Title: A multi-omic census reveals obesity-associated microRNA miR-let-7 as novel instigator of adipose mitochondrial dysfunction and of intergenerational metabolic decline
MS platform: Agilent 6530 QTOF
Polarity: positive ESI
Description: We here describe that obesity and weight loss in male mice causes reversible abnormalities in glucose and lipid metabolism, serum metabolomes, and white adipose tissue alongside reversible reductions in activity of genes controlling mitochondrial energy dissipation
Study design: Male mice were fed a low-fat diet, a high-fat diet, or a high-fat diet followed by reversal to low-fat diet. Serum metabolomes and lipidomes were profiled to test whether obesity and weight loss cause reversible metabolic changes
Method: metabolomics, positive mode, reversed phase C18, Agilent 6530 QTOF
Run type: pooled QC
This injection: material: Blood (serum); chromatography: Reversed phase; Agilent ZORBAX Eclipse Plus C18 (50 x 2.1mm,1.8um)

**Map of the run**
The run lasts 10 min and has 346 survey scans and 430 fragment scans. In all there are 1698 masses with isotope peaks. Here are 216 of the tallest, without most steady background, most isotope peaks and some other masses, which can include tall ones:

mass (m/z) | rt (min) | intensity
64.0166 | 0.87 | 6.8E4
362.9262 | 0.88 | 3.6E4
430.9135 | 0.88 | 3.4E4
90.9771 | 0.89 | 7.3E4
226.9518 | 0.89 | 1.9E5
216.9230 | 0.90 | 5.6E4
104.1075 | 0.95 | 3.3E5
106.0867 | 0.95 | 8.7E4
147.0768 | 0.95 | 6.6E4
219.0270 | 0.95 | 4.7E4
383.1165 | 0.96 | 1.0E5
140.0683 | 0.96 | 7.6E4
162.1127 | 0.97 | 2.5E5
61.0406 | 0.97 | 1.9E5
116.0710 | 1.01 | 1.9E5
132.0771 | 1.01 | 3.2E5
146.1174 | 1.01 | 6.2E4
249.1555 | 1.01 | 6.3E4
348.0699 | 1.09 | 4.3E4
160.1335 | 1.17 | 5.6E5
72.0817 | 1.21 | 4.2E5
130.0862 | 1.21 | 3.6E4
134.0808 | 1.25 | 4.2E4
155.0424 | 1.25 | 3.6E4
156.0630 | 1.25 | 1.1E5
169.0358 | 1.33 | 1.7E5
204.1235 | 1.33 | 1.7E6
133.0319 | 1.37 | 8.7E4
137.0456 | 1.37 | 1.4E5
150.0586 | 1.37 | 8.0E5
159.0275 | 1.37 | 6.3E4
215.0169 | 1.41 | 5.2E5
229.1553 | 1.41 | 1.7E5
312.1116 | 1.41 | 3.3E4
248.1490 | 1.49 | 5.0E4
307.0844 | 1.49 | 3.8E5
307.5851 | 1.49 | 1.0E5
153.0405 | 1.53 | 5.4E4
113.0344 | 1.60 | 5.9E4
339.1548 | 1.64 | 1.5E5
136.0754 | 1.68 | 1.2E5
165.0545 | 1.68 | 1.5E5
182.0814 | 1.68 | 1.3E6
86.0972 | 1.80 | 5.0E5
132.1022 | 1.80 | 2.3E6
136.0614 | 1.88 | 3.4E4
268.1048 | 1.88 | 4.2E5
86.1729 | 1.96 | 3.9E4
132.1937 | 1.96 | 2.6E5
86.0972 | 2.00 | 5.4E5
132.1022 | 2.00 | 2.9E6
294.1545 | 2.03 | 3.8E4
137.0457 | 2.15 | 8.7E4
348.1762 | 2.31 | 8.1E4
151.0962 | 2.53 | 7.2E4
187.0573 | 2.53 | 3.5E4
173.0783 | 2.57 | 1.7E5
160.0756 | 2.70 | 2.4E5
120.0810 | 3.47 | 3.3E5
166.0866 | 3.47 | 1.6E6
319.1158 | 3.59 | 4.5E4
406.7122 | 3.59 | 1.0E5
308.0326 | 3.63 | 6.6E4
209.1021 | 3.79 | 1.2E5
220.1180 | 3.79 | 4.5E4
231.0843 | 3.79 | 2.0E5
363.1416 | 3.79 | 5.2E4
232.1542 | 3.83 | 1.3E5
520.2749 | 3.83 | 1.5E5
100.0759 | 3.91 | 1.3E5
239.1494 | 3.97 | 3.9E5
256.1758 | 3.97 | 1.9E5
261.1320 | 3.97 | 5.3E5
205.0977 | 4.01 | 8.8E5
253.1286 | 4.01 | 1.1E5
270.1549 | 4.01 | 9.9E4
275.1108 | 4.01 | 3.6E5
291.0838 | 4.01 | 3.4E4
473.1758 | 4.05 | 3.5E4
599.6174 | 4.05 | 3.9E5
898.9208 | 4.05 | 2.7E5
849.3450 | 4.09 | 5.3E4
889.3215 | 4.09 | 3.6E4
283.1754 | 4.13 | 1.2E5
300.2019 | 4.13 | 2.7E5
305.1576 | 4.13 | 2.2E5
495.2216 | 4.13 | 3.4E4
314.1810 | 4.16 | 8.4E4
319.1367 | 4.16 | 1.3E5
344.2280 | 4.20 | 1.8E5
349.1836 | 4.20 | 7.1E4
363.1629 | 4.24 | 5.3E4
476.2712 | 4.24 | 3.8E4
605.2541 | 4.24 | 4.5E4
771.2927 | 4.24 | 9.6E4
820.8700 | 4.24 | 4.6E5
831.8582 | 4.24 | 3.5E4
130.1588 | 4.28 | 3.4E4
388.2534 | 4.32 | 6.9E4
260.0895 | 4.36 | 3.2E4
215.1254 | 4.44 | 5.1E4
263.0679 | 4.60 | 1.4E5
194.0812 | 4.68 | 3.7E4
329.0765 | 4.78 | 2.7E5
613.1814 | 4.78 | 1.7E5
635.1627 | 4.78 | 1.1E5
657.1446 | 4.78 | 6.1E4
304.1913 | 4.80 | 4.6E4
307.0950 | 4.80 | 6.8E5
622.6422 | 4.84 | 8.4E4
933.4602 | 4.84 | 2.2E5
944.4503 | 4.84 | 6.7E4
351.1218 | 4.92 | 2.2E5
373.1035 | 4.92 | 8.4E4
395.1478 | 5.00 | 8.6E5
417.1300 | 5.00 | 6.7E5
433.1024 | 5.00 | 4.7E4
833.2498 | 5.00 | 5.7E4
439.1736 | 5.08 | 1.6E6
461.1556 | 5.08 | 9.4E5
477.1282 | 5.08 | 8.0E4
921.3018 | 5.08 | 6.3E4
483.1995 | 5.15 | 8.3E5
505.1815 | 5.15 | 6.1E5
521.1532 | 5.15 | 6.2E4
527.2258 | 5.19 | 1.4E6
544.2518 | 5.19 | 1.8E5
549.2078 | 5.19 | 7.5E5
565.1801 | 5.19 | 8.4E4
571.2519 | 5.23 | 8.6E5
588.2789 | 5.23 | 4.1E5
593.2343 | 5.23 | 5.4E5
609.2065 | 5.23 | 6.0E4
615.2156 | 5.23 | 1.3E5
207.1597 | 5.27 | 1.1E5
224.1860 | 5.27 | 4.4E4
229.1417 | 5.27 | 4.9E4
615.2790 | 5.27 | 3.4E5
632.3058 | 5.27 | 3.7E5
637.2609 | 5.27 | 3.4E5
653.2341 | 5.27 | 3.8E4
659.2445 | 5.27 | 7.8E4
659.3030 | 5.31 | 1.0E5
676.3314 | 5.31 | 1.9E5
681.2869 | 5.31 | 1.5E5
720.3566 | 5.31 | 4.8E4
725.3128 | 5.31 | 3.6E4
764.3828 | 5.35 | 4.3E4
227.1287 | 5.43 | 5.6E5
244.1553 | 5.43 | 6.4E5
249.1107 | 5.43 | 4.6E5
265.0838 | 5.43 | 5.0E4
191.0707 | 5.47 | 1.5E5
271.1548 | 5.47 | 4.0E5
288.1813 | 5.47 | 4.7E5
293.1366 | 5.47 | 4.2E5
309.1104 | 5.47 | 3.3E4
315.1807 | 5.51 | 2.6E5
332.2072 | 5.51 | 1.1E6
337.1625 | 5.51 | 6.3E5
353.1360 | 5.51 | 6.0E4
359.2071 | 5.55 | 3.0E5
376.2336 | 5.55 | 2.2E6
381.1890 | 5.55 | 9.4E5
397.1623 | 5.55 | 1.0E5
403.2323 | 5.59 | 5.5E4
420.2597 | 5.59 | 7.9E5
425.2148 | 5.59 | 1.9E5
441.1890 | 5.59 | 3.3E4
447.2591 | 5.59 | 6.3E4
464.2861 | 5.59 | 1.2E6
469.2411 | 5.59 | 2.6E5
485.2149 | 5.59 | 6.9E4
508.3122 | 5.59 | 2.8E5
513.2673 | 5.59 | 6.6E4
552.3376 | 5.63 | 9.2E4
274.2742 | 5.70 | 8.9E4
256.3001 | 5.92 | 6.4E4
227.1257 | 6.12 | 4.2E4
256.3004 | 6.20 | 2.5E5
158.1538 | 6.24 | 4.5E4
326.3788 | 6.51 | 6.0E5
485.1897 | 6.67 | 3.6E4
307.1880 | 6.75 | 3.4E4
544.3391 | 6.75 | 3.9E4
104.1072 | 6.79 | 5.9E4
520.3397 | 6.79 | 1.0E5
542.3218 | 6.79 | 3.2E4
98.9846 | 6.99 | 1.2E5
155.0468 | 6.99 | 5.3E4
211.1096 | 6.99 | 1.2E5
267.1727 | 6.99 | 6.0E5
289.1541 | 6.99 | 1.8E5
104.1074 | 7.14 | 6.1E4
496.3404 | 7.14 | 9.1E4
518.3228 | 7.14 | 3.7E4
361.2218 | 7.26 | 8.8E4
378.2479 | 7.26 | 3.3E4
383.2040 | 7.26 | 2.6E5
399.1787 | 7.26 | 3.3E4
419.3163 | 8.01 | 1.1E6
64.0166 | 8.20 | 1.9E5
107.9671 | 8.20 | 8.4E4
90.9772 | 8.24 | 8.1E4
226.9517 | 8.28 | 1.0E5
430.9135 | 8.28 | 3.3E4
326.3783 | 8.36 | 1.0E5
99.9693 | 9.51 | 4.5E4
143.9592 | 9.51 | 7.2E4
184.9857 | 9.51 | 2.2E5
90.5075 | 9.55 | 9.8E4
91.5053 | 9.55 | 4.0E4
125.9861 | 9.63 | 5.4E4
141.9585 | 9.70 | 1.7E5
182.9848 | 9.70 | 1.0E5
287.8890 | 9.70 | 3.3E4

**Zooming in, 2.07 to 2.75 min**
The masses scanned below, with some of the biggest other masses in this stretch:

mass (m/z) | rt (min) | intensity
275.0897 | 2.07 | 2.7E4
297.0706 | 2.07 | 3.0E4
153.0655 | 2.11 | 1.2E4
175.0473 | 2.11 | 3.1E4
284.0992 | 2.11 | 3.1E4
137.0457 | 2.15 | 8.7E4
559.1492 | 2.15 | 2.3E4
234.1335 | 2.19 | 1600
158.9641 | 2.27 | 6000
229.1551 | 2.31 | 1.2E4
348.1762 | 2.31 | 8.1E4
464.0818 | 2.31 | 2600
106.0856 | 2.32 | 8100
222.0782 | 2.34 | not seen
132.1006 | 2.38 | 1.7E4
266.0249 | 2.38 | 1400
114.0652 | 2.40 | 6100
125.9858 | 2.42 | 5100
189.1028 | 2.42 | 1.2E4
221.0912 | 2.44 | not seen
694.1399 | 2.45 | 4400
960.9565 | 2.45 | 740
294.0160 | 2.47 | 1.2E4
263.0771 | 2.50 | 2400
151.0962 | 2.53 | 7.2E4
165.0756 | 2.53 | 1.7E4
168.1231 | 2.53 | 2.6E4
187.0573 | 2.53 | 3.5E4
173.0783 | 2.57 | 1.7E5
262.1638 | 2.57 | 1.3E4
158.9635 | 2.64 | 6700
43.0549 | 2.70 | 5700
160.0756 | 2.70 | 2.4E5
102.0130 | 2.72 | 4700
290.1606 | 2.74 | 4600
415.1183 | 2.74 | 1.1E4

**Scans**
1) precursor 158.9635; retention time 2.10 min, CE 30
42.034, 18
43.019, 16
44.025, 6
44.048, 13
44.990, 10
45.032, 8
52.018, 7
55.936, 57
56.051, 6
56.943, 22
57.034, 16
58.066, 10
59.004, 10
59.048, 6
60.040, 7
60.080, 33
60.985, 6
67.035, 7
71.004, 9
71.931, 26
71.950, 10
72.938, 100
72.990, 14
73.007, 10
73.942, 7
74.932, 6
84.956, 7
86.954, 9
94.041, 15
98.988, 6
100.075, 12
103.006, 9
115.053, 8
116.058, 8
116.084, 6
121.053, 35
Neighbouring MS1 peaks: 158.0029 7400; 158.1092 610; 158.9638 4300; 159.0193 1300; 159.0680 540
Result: Formula: undetermined. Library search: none.

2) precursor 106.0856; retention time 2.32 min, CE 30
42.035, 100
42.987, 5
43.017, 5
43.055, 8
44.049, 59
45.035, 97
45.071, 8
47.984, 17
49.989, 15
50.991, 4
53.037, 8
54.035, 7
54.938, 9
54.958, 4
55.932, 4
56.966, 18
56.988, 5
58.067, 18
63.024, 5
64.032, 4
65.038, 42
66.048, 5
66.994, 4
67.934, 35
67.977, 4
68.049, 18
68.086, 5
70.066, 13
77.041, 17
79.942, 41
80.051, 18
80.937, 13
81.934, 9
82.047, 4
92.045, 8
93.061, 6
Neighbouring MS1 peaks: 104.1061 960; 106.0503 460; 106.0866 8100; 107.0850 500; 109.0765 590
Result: Ion formula C4H12NO2+; adduct and structure open.

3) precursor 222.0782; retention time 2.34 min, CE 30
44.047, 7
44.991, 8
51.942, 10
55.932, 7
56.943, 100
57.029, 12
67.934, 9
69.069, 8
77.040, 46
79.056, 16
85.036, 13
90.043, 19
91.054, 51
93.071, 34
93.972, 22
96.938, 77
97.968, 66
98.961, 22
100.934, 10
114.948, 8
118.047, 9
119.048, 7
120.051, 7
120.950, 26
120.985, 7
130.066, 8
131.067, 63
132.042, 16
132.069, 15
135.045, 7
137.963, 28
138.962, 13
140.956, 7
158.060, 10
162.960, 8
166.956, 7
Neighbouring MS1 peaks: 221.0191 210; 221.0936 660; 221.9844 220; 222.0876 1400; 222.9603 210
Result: By mass alone: 130.066 C9H8N+, 93.071 C7H9+, 91.054 C7H7+, 77.040 C6H5+, 69.069 C5H9+. Commonly read as 91.054 (benzyl or tropylium), though other structures fit. Formula: undetermined. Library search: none.

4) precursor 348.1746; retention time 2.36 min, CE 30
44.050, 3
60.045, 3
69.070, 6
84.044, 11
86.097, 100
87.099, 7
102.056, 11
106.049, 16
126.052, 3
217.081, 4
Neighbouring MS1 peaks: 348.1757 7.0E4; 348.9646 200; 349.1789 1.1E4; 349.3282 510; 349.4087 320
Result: Tentatively Ile-Glu-Ser, CCC(C)C(N)C(=O)NC(CCC(=O)O)C(=O)NC(CO)C(=O)O or a related isomer (C14H25N3O7, [M+H]+). Class: Polypeptides.

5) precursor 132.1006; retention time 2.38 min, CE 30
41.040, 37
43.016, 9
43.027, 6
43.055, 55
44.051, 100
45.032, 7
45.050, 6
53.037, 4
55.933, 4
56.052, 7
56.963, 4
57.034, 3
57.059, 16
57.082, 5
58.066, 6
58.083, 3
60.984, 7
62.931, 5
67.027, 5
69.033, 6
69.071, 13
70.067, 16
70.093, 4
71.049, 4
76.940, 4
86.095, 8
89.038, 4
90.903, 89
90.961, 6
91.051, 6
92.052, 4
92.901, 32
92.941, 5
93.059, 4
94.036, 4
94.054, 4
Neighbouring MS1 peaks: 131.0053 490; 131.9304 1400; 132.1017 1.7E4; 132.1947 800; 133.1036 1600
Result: Best ion formula, uncertain: C6H14NO2+. The call may need more than this one scan.

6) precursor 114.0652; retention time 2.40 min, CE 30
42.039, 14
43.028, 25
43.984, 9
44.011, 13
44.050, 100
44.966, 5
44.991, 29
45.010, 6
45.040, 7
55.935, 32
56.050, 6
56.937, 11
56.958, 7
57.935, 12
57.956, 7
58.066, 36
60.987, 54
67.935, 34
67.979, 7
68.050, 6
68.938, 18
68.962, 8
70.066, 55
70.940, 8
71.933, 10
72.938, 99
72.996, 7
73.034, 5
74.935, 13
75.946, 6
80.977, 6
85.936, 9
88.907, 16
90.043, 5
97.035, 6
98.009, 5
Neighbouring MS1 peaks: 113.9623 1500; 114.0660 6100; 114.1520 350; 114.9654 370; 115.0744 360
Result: By mass alone: 70.066 C4H8N+, 68.050 C4H6N+, 58.066 C3H8N+, 56.050 C3H6N+, 44.050 C2H6N+. Commonly read as 70.066 (proline immonium), though other structures fit. Formula: undetermined. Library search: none.

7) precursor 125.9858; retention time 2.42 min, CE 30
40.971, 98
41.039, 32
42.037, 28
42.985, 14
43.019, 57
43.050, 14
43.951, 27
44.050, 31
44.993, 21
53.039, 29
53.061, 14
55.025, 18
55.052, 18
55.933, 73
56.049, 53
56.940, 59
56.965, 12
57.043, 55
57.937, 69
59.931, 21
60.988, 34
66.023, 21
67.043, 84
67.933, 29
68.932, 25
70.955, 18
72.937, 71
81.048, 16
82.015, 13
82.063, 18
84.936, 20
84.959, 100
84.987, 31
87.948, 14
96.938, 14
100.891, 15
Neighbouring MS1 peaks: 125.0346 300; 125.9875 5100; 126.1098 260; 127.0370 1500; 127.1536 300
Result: Formula: undetermined. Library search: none.

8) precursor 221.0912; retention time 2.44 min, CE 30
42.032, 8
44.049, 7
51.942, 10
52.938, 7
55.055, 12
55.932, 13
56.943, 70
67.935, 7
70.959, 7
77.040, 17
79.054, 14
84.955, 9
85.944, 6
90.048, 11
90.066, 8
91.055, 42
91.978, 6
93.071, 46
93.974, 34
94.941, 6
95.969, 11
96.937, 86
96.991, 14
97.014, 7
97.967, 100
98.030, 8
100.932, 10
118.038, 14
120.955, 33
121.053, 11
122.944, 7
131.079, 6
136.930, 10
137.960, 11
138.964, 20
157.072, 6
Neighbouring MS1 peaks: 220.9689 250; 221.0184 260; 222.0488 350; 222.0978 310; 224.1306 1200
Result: By mass alone: 91.055 C7H7+, 79.054 C6H7+, 55.055 C4H7+, 44.049 C2H6N+. Commonly read as 91.055 (benzyl or tropylium), though other structures fit. Formula: undetermined. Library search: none.

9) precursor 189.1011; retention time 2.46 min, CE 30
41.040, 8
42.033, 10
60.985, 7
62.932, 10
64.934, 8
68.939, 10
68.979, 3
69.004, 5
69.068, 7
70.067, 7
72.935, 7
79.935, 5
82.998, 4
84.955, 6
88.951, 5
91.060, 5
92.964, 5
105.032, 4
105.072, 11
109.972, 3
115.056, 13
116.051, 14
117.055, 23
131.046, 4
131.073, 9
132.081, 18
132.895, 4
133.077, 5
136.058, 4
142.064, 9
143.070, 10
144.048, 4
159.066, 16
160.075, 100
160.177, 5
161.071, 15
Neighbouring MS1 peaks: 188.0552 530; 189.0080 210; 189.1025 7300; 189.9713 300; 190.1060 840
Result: Precursor loses C2H4 to 161.071. By mass alone: 132.081 C9H10N+, 42.033 C2H4N+, 41.040 C3H5+. Tentative formulas, best first: C11H13N2O+, score 0.70. If right, neutral C11H12N2O, [M+H]+. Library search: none.

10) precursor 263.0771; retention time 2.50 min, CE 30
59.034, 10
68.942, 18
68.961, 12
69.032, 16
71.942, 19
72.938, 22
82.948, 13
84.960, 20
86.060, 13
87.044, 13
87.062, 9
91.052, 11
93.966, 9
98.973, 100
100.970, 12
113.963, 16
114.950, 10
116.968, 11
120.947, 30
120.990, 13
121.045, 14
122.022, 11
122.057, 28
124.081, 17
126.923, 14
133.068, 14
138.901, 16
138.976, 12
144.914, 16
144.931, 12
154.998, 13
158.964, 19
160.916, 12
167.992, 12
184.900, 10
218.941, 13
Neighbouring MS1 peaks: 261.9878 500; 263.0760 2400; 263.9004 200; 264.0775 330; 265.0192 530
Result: By mass alone: 87.044 C4H7O2+, 86.060 C4H8NO+. Formula: undetermined. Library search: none.

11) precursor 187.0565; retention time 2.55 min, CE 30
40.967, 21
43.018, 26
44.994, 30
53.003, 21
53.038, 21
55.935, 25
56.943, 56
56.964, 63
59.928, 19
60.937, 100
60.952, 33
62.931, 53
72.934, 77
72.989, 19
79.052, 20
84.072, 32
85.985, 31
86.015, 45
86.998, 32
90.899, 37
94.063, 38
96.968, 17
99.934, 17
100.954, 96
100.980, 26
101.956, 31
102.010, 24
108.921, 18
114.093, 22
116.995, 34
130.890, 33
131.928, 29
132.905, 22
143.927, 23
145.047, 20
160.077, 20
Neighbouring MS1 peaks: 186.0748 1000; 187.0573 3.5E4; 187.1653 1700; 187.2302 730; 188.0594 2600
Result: Precursor loses C2H2O to 145.047. By mass alone: 43.018 C2H3O+. Formula: undetermined. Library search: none.

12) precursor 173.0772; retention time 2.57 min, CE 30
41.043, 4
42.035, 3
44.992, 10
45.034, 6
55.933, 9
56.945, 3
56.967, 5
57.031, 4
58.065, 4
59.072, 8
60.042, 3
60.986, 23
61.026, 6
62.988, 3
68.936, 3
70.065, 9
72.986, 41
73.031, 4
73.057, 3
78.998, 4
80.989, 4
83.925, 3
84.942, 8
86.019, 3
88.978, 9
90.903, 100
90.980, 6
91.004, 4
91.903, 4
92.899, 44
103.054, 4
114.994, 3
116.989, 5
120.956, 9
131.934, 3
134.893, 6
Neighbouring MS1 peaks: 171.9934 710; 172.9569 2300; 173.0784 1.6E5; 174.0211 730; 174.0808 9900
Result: Best ion formula, uncertain: C6H14NaO4+. Another ion of the same compound would help confirm this. Much of the strong signal is not assigned to this ion.

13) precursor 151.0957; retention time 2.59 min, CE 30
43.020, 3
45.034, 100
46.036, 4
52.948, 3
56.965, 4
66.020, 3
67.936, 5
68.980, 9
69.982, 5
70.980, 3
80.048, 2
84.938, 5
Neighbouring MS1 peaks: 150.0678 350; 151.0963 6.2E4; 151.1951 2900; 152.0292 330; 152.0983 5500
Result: Comes out with scan 12, and the two masses fit one molecule, C6H14O4, as [M+Na]+ there and [M+H]+ here. That would make the ion C6H15O4+.
Possible structures for C6H14O4 [M+H]+ (probability): Triethylene glycol, OCCOCCOCCO (13%); 2,4-dimethoxybutane-1,3-diol, COCC(O)C(CO)OC (6%); not listed (81%)

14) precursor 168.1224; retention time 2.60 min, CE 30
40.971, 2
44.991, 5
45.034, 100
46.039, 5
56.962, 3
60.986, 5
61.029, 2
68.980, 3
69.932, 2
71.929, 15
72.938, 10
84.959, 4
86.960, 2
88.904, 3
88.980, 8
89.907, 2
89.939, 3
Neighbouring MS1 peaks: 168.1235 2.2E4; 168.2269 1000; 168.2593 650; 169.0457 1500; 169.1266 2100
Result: Appears at about the same time as scan 12, and together they fit one molecule, C6H14O4, as [M+Na]+ there and [M+NH4]+ here. Tentatively Triethylene glycol, OCCOCCOCCO (C6H14O4, [M+NH4]+). Another ion of the same compound would help confirm this.

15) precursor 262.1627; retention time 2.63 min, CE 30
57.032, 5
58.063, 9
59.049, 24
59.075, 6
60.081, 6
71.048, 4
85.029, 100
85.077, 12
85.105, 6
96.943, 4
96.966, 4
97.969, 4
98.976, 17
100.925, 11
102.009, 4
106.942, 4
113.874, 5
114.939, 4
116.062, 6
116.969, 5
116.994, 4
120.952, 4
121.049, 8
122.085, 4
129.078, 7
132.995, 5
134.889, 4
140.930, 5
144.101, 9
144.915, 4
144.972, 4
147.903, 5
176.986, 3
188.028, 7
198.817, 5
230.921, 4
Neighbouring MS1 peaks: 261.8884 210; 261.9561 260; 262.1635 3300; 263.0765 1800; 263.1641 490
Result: acylcarnitine; CAR 5:0;O; C12H23NO5; [M+H]+. The places of the oxygens and of any double bond are not determined.

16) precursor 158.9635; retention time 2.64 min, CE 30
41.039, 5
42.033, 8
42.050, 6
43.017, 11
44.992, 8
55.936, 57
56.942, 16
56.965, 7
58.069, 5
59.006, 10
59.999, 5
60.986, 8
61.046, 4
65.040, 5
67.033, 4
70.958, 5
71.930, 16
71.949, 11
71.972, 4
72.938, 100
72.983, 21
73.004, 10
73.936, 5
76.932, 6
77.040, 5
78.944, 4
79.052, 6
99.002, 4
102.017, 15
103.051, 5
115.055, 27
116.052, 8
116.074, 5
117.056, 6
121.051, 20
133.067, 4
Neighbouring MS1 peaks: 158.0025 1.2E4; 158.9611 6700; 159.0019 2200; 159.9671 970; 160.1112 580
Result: Formula: undetermined. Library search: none.

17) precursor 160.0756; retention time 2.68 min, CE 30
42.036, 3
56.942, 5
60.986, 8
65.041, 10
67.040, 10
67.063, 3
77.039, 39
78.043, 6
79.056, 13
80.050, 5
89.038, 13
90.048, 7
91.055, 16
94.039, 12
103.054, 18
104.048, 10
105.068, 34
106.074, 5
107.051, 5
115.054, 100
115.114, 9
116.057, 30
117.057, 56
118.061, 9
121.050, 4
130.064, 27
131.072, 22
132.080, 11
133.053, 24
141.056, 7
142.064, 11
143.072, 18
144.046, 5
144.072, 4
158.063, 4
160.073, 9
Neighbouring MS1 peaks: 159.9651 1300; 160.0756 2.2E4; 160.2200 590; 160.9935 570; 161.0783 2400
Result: Ion formula C10H10NO+; adduct and structure open.

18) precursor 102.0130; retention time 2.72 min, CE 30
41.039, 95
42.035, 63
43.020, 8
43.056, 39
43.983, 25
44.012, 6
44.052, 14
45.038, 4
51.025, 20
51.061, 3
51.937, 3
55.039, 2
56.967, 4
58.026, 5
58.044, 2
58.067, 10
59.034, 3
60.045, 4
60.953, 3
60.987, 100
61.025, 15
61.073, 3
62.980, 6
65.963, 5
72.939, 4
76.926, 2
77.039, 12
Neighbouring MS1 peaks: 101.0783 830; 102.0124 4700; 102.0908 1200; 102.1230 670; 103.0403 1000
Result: By mass alone: 42.035 C2H4N+, 41.039 C3H5+. Formula: undetermined. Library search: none.

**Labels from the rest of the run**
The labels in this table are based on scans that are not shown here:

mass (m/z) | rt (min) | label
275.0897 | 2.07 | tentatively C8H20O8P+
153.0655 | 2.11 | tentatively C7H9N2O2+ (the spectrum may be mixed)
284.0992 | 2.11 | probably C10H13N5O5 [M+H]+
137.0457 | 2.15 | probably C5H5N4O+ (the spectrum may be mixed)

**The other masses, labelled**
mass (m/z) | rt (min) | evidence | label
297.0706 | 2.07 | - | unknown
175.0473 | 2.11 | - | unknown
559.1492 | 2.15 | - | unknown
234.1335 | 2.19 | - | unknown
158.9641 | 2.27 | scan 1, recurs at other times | unknown (perhaps background, or a peak's tail)
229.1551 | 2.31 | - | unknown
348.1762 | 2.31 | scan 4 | tentatively Ile-Glu-Ser or an isomer, C14H25N3O7 [M+H]+
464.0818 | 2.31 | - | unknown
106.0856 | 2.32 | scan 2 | C4H12NO2+
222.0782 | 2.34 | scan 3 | unknown
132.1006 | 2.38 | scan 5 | tentatively C6H14NO2+
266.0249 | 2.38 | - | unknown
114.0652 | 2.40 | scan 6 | unknown
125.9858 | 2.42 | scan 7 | unknown
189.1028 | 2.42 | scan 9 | unknown
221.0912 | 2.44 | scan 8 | unknown
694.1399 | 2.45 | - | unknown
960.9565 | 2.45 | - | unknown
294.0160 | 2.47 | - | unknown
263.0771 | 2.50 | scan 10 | unknown
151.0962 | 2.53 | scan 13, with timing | probably [M+H]+ of the molecule that gives 168.1231 (tentatively Triethylene glycol), usually a lab contaminant
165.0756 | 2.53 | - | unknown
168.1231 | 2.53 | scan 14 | tentatively Triethylene glycol, C6H14O4 [M+NH4]+, usually a lab contaminant
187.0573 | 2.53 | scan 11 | unknown
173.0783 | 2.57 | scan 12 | tentatively C6H14NaO4+ (the spectrum may be mixed)
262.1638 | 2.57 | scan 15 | CAR 5:0;O, C12H23NO5 [M+H]+
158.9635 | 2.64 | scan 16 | unknown
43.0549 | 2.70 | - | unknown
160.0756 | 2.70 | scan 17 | C10H10NO+
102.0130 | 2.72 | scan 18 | unknown
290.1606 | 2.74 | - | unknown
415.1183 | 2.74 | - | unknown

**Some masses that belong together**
- At 2.53 min, 2 masses probably come from one molecule, tentatively Triethylene glycol (C6H14O4), usually a lab contaminant: 168.1231 [M+NH4]+ and 151.0962 [M+H]+.